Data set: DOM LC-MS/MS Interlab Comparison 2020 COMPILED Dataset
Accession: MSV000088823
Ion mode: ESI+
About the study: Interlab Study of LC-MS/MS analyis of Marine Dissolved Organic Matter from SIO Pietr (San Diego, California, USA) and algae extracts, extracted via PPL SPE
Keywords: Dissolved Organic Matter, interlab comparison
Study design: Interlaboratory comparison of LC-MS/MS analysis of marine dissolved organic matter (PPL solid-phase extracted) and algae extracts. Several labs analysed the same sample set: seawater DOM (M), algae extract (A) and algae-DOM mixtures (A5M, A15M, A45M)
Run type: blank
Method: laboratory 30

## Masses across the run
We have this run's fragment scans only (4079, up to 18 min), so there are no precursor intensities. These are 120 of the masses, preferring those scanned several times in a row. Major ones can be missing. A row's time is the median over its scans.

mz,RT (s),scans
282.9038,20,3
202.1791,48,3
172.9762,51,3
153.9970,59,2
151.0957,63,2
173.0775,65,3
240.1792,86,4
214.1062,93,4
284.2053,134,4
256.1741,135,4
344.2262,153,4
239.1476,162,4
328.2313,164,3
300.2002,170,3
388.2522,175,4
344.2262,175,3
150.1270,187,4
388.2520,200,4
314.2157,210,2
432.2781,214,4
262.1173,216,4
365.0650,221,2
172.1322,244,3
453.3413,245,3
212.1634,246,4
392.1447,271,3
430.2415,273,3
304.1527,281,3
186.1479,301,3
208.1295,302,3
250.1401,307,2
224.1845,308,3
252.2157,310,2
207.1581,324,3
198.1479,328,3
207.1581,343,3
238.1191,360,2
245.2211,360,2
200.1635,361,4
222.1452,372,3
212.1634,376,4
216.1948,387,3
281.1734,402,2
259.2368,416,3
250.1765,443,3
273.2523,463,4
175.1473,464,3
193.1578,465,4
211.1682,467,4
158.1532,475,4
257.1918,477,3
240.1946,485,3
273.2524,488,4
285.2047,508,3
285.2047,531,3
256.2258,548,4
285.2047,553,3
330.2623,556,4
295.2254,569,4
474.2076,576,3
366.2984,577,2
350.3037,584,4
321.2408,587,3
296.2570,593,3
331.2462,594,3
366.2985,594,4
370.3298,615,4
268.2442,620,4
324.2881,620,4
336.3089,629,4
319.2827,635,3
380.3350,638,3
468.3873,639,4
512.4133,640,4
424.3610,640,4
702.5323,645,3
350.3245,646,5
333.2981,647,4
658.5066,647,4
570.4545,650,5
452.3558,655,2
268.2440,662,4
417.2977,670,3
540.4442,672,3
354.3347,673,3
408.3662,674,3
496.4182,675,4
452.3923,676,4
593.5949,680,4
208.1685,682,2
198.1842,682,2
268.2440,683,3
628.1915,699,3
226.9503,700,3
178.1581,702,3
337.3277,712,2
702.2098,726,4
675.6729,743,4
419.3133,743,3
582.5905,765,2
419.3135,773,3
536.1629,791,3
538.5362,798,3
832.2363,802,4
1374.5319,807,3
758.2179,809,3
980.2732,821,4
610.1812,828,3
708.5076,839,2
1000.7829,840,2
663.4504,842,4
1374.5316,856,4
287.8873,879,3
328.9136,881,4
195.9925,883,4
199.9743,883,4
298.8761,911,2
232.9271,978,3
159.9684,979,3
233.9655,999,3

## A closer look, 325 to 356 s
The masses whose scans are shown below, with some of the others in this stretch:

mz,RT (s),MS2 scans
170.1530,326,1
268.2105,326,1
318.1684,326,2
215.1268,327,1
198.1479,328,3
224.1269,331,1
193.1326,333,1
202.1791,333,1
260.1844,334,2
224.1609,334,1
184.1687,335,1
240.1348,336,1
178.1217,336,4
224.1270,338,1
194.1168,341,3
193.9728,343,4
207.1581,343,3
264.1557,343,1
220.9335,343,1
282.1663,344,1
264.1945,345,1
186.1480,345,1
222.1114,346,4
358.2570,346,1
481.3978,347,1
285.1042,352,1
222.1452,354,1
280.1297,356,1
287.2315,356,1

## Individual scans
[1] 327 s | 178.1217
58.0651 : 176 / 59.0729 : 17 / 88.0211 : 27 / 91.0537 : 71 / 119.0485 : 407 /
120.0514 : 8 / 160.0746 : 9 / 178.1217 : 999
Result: The ion is C11H16NO+. Estimated probability 1.00. Likely class: Benzene and substituted derivatives.
Peak assignments: 58.0651 = C3H8N+; 91.0537 = C7H7+ (loss of C4H9NO); 119.0485 = C8H7O+ (loss of C3H9N); 178.1217 = C11H16NO+ (precursor)

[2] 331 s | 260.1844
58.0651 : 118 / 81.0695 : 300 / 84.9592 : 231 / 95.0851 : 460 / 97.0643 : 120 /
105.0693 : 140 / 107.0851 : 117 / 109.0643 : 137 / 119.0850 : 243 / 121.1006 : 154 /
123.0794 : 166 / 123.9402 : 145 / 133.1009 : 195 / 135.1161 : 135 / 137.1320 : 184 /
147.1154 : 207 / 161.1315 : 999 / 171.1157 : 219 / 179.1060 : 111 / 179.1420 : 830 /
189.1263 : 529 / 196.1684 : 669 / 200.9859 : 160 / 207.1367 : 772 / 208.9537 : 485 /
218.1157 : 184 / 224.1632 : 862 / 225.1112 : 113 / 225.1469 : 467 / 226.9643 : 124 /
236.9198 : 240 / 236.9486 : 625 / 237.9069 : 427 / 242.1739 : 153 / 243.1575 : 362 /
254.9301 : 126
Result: The ion is C13H26NO4+. Estimated probability 1.00.
Peak assignments: 81.0695 = C6H9+; 95.0851 = C7H11+; 97.0643 = C6H9O+; 105.0693 = C8H9+; 107.0851 = C8H11+; 109.0643 = C7H9O+; 119.0850 = C9H11+; 121.1006 = C9H13+; 123.0794 = C8H11O+; 133.1009 = C10H13+; 135.1161 = C10H15+; 137.1320 = C10H17+; 147.1154 = C11H15+; 161.1315 = C12H17+; 171.1157 = C13H15+; 179.1060 = C11H15O2+; 179.1420 = C12H19O+; 189.1263 = C13H17O+; 196.1684 = C12H22NO+ (loss of CH2O2 + H2O); 207.1367 = C13H19O2+ (loss of 2 H2O + NH3); 224.1632 = C13H22NO2+ (loss of 2 H2O); 225.1469 = C13H21O3+ (loss of H2O + NH3); 242.1739 = C13H24NO3+ (loss of H2O); 243.1575 = C13H23O4+ (loss of NH3)

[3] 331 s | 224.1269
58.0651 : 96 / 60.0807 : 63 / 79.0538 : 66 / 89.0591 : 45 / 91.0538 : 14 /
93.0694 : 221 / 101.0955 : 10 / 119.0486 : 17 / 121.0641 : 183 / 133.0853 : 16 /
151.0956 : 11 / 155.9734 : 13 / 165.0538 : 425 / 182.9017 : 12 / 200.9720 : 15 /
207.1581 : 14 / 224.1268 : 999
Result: The ion is C12H18NO3+. Estimated probability 1.00.
Peak assignments: 58.0651 = C3H8N+; 60.0807 = C3H10N+; 79.0538 = C6H7+; 93.0694 = C7H9+; 119.0486 = C8H7O+; 121.0641 = C8H9O+; 165.0538 = C9H9O3+ (loss of C3H9N); 224.1268 = C12H18NO3+ (precursor)

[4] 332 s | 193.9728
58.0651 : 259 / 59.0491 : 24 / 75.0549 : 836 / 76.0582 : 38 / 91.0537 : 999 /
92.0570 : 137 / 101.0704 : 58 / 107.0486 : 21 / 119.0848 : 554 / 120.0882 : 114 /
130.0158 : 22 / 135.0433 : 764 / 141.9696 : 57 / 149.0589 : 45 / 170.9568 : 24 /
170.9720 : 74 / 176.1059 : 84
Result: Unknown.

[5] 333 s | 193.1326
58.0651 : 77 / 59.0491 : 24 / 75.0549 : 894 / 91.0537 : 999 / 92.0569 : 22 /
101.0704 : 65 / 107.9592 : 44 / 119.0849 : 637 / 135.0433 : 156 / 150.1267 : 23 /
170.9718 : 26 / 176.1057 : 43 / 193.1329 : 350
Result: Tentatively 1-methyl-1-(1-phenylpropan-2-yl)urea, CC(Cc1ccccc1)N(C)C(N)=O (C11H16N2O, [M+H]+). Estimated probability 0.64.
Possible structures for C11H16N2O [M+H]+ (probability): 1-methyl-1-(1-phenylpropan-2-yl)urea, CC(Cc1ccccc1)N(C)C(N)=O (64%); other (36%)
Peak assignments: 58.0651 = C3H8N+; 75.0549 = C2H7N2O+; 91.0537 = C7H7+; 101.0704 = C4H9N2O+ (loss of C7H8); 119.0849 = C9H11+ (loss of C2H6N2O); 176.1057 = C11H14NO+ (loss of NH3); 193.1329 = C11H17N2O+ (precursor)

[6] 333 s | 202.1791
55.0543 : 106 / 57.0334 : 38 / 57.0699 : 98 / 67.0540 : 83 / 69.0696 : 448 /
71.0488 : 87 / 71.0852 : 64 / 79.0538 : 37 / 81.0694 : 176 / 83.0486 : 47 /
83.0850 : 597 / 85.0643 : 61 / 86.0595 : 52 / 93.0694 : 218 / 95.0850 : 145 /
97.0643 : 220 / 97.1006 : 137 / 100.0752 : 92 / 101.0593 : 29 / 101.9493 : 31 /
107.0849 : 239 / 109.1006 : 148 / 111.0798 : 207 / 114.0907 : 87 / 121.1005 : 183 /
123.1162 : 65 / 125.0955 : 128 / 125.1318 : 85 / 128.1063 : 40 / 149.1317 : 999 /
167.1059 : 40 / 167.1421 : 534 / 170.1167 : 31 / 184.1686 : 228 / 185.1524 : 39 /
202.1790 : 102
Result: The ion is C11H24NO2+. Estimated probability 1.00.
Peak assignments: 55.0543 = C4H7+; 57.0699 = C4H9+; 67.0540 = C5H7+; 69.0696 = C5H9+; 71.0488 = C4H7O+; 71.0852 = C5H11+; 81.0694 = C6H9+; 83.0486 = C5H7O+; 83.0850 = C6H11+; 85.0643 = C5H9O+; 86.0595 = C4H8NO+; 93.0694 = C7H9+; 95.0850 = C7H11+; 97.0643 = C6H9O+; 97.1006 = C7H13+; 100.0752 = C5H10NO+; 107.0849 = C8H11+; 109.1006 = C8H13+; 111.0798 = C7H11O+; 114.0907 = C6H12NO+ (loss of C5H12O); 121.1005 = C9H13+; 123.1162 = C9H15+; 125.0955 = C8H13O+; 125.1318 = C9H17+ (loss of C2H7NO2); 128.1063 = C7H14NO+ (loss of C4H10O); 149.1317 = C11H17+ (loss of 2 H2O + NH3); 167.1421 = C11H19O+ (loss of H2O + NH3); 184.1686 = C11H22NO+ (loss of H2O); 202.1790 = C11H24NO2+ (precursor)

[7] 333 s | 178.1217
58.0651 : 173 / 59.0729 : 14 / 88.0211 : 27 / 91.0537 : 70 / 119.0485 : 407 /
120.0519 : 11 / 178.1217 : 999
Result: The ion is C11H16NO+. Estimated probability 1.00.
Peak assignments: 58.0651 = C3H8N+; 91.0537 = C7H7+ (loss of C4H9NO); 119.0485 = C8H7O+ (loss of C3H9N); 178.1217 = C11H16NO+ (precursor)

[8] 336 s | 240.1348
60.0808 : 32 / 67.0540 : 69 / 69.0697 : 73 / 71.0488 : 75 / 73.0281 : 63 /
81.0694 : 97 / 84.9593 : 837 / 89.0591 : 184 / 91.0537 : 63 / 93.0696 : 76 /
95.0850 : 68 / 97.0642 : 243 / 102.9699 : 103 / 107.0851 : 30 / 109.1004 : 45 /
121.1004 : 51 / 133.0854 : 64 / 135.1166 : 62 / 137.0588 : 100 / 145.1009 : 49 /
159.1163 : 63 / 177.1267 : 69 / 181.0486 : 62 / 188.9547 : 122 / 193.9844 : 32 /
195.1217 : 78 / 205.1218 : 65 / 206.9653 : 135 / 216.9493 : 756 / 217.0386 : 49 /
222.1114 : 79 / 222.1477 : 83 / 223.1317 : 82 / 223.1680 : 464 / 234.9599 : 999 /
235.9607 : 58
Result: Ion formula probably C11H23KNO2+. Another ion of the same compound would help confirm this. Much of the strong signal is not assigned to this ion.

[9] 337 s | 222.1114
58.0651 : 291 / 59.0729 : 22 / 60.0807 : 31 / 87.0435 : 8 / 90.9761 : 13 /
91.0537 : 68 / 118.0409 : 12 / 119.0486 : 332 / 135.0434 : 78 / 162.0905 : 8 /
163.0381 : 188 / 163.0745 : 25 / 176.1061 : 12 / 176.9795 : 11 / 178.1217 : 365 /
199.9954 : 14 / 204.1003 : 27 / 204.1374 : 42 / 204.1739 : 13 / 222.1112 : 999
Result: The ion is C12H16NO3+. Estimated probability 1.00.
Possible structures for C12H16NO3 [M]+ (probability): C[N+](C)(C)CC(=O)c1ccc(C(=O)O)cc1 (in silico) (9%); C[N+](C)(C)C(C(=O)O)C(=O)c1ccccc1 (in silico) (7%); other (84%)
Peak assignments: 58.0651 = C3H8N+; 60.0807 = C3H10N+; 91.0537 = C7H7+; 119.0486 = C8H7O+; 135.0434 = C8H7O2+ (loss of C4H9NO); 163.0381 = C9H7O3+ (loss of C3H9N); 163.0745 = C10H11O2+ (loss of C2H5NO); 178.1217 = C11H16NO+ (loss of CO2); 204.1003 = C12H14NO2+ (loss of H2O); 222.1112 = C12H16NO3+ (precursor)

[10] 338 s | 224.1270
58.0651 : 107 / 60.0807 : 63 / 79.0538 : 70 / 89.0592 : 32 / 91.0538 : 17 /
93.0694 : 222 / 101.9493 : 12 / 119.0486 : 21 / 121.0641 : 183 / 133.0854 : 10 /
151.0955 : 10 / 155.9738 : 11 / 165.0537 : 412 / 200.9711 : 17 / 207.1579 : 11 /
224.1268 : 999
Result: The ion is C12H18NO3+. Estimated probability 1.00.
Possible structures for C12H18NO3 [M]+ (probability): tyrosine betaine, C[N+](C)(C)C(Cc1ccc(O)cc1)C(=O)O (10%); C[N+](C)(C)CC(OC(=O)O)c1ccccc1 (in silico) (5%); other (85%)
Peak assignments: 58.0651 = C3H8N+; 60.0807 = C3H10N+; 79.0538 = C6H7+; 91.0538 = C7H7+; 93.0694 = C7H9+; 119.0486 = C8H7O+; 121.0641 = C8H9O+; 165.0537 = C9H9O3+ (loss of C3H9N); 224.1268 = C12H18NO3+ (precursor)

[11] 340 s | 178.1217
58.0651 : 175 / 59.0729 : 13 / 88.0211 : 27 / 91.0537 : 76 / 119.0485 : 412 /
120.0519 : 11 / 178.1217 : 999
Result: The ion is C11H16NO+. Estimated probability 1.00.
Peak assignments: 58.0651 = C3H8N+; 91.0537 = C7H7+ (loss of C4H9NO); 119.0485 = C8H7O+ (loss of C3H9N); 178.1217 = C11H16NO+ (precursor)

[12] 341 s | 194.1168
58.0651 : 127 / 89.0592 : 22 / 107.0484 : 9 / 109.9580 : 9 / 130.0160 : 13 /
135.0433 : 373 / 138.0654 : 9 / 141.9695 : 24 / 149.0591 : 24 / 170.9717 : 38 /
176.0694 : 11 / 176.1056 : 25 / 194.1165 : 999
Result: Ion C11H16NO2+, likely [M]+ of C11H16NO2; structure open. Estimated probability 0.85.
Possible structures for C11H16NO2 [M]+ (probability): (4-carboxyphenyl)methyl-trimethylazanium, C[N+](C)(C)Cc1ccc(C(=O)O)cc1 (51%); (3-carboxyphenyl)methyl-trimethylazanium, C[N+](C)(C)Cc1cccc(C(=O)O)c1 (6%); other (43%)
Peak assignments: 58.0651 = C3H8N+; 135.0433 = C8H7O2+ (loss of C3H9N); 149.0591 = C9H9O2+ (loss of C2H7N); 176.1056 = C11H14NO+ (loss of H2O); 194.1165 = C11H16NO2+ (precursor)

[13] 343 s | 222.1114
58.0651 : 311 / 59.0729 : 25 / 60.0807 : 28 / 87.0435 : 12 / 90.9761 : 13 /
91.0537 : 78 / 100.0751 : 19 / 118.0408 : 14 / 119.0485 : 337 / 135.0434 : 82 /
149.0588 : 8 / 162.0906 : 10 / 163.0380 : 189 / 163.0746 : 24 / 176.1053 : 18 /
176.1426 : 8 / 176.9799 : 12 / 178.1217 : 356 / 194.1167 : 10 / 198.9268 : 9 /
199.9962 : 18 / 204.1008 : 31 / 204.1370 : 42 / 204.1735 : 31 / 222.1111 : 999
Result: The ion is C12H16NO3+. Estimated probability 1.00.
Possible structures for C12H16NO3 [M]+ (probability): C[N+](C)(C)CC(=O)c1ccc(C(=O)O)cc1 (in silico) (9%); C[N+](C)(C)C(C(=O)O)C(=O)c1ccccc1 (in silico) (7%); other (84%)
Peak assignments: 58.0651 = C3H8N+; 60.0807 = C3H10N+; 91.0537 = C7H7+; 100.0751 = C5H10NO+; 119.0485 = C8H7O+; 135.0434 = C8H7O2+ (loss of C4H9NO); 163.0380 = C9H7O3+ (loss of C3H9N); 163.0746 = C10H11O2+ (loss of C2H5NO); 176.1053 = C11H14NO+ (loss of CH2O2); 178.1217 = C11H16NO+ (loss of CO2); 204.1008 = C12H14NO2+ (loss of H2O); 222.1111 = C12H16NO3+ (precursor)

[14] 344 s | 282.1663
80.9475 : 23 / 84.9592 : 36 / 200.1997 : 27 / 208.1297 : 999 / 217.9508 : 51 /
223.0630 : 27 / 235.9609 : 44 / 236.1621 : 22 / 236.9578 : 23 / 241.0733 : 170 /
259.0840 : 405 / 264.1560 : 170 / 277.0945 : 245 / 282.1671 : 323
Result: The ion is C13H25NNaO4+. Another ion of the same compound would help confirm this. Estimated probability 0.93.
Peak assignments: 208.1297 = C10H19NNaO2+ (loss of C3H6O2); 264.1560 = C13H23NNaO3+ (loss of H2O); 282.1671 = C13H25NNaO4+ (precursor)

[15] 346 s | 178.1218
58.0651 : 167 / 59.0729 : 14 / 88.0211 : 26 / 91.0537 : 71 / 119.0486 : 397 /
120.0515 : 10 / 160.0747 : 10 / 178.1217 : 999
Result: The ion is C11H16NO+. Estimated probability 1.00. Likely class: Benzene and substituted derivatives.
Peak assignments: 58.0651 = C3H8N+; 91.0537 = C7H7+ (loss of C4H9NO); 119.0486 = C8H7O+ (loss of C3H9N); 178.1217 = C11H16NO+ (precursor)

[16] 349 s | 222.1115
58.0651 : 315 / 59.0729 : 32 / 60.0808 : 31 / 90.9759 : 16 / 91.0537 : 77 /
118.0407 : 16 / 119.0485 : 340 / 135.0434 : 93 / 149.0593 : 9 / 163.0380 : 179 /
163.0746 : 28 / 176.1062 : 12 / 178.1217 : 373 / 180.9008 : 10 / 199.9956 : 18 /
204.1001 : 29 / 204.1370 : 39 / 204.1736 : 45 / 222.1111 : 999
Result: The ion is C12H16NO3+. Estimated probability 1.00.
Possible structures for C12H16NO3 [M]+ (probability): C[N+](C)(C)CC(=O)c1ccc(C(=O)O)cc1 (in silico) (9%); C[N+](C)(C)C(C(=O)O)C(=O)c1ccccc1 (in silico) (7%); other (84%)
Peak assignments: 58.0651 = C3H8N+; 60.0808 = C3H10N+; 91.0537 = C7H7+; 119.0485 = C8H7O+; 135.0434 = C8H7O2+ (loss of C4H9NO); 163.0380 = C9H7O3+ (loss of C3H9N); 163.0746 = C10H11O2+ (loss of C2H5NO); 178.1217 = C11H16NO+ (loss of CO2); 204.1001 = C12H14NO2+ (loss of H2O); 222.1111 = C12H16NO3+ (precursor)

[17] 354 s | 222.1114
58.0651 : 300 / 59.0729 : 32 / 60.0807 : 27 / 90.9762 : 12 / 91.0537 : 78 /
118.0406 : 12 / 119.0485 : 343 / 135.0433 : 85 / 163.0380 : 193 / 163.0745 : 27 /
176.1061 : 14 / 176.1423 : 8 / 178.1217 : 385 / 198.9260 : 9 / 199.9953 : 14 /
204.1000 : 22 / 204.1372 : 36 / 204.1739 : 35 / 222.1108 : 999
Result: The ion is C12H16NO3+. Estimated probability 1.00.
Possible structures for C12H16NO3 [M]+ (probability): C[N+](C)(C)CC(=O)c1ccc(C(=O)O)cc1 (in silico) (9%); C[N+](C)(C)C(C(=O)O)C(=O)c1ccccc1 (in silico) (7%); other (84%)
Peak assignments: 58.0651 = C3H8N+; 60.0807 = C3H10N+; 91.0537 = C7H7+; 119.0485 = C8H7O+; 135.0433 = C8H7O2+ (loss of C4H9NO); 163.0380 = C9H7O3+ (loss of C3H9N); 163.0745 = C10H11O2+ (loss of C2H5NO); 178.1217 = C11H16NO+ (loss of CO2); 204.1000 = C12H14NO2+ (loss of H2O); 222.1108 = C12H16NO3+ (precursor)

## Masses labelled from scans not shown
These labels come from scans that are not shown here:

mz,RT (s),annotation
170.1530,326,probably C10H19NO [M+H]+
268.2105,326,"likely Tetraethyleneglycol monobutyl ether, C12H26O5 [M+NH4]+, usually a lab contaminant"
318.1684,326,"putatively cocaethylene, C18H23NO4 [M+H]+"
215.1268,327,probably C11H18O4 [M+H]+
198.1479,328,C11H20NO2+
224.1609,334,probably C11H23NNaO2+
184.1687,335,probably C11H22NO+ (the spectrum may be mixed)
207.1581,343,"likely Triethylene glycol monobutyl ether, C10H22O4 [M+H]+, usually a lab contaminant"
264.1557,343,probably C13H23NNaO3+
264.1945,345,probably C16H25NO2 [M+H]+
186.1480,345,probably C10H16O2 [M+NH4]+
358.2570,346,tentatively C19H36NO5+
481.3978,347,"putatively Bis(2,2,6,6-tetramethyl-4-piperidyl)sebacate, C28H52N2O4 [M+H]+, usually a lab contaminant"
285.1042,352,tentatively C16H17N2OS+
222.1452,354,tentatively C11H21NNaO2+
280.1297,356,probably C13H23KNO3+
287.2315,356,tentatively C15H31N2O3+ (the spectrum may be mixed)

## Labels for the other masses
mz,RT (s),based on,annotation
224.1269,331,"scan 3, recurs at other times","C12H18NO3+ (perhaps background, or a peak's tail)"
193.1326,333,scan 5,"tentatively 1-methyl-1-(1-phenylpropan-2-yl)urea, C11H16N2O [M+H]+"
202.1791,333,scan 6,C11H24NO2+
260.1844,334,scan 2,C13H26NO4+
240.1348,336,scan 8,tentatively C11H23KNO2+ (the spectrum may be mixed)
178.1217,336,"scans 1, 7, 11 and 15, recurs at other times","C11H16NO+ (perhaps background, or a peak's tail)"
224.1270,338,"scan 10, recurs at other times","C12H18NO3+ (perhaps background, or a peak's tail)"
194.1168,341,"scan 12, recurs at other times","probably C11H16NO2 [M]+ (perhaps background, or a peak's tail)"
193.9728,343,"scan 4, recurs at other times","not assigned (perhaps background, or a peak's tail)"
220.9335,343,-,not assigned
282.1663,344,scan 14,probably C13H25NNaO4+
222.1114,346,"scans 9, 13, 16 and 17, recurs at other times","C12H16NO3+ (perhaps background, or a peak's tail)"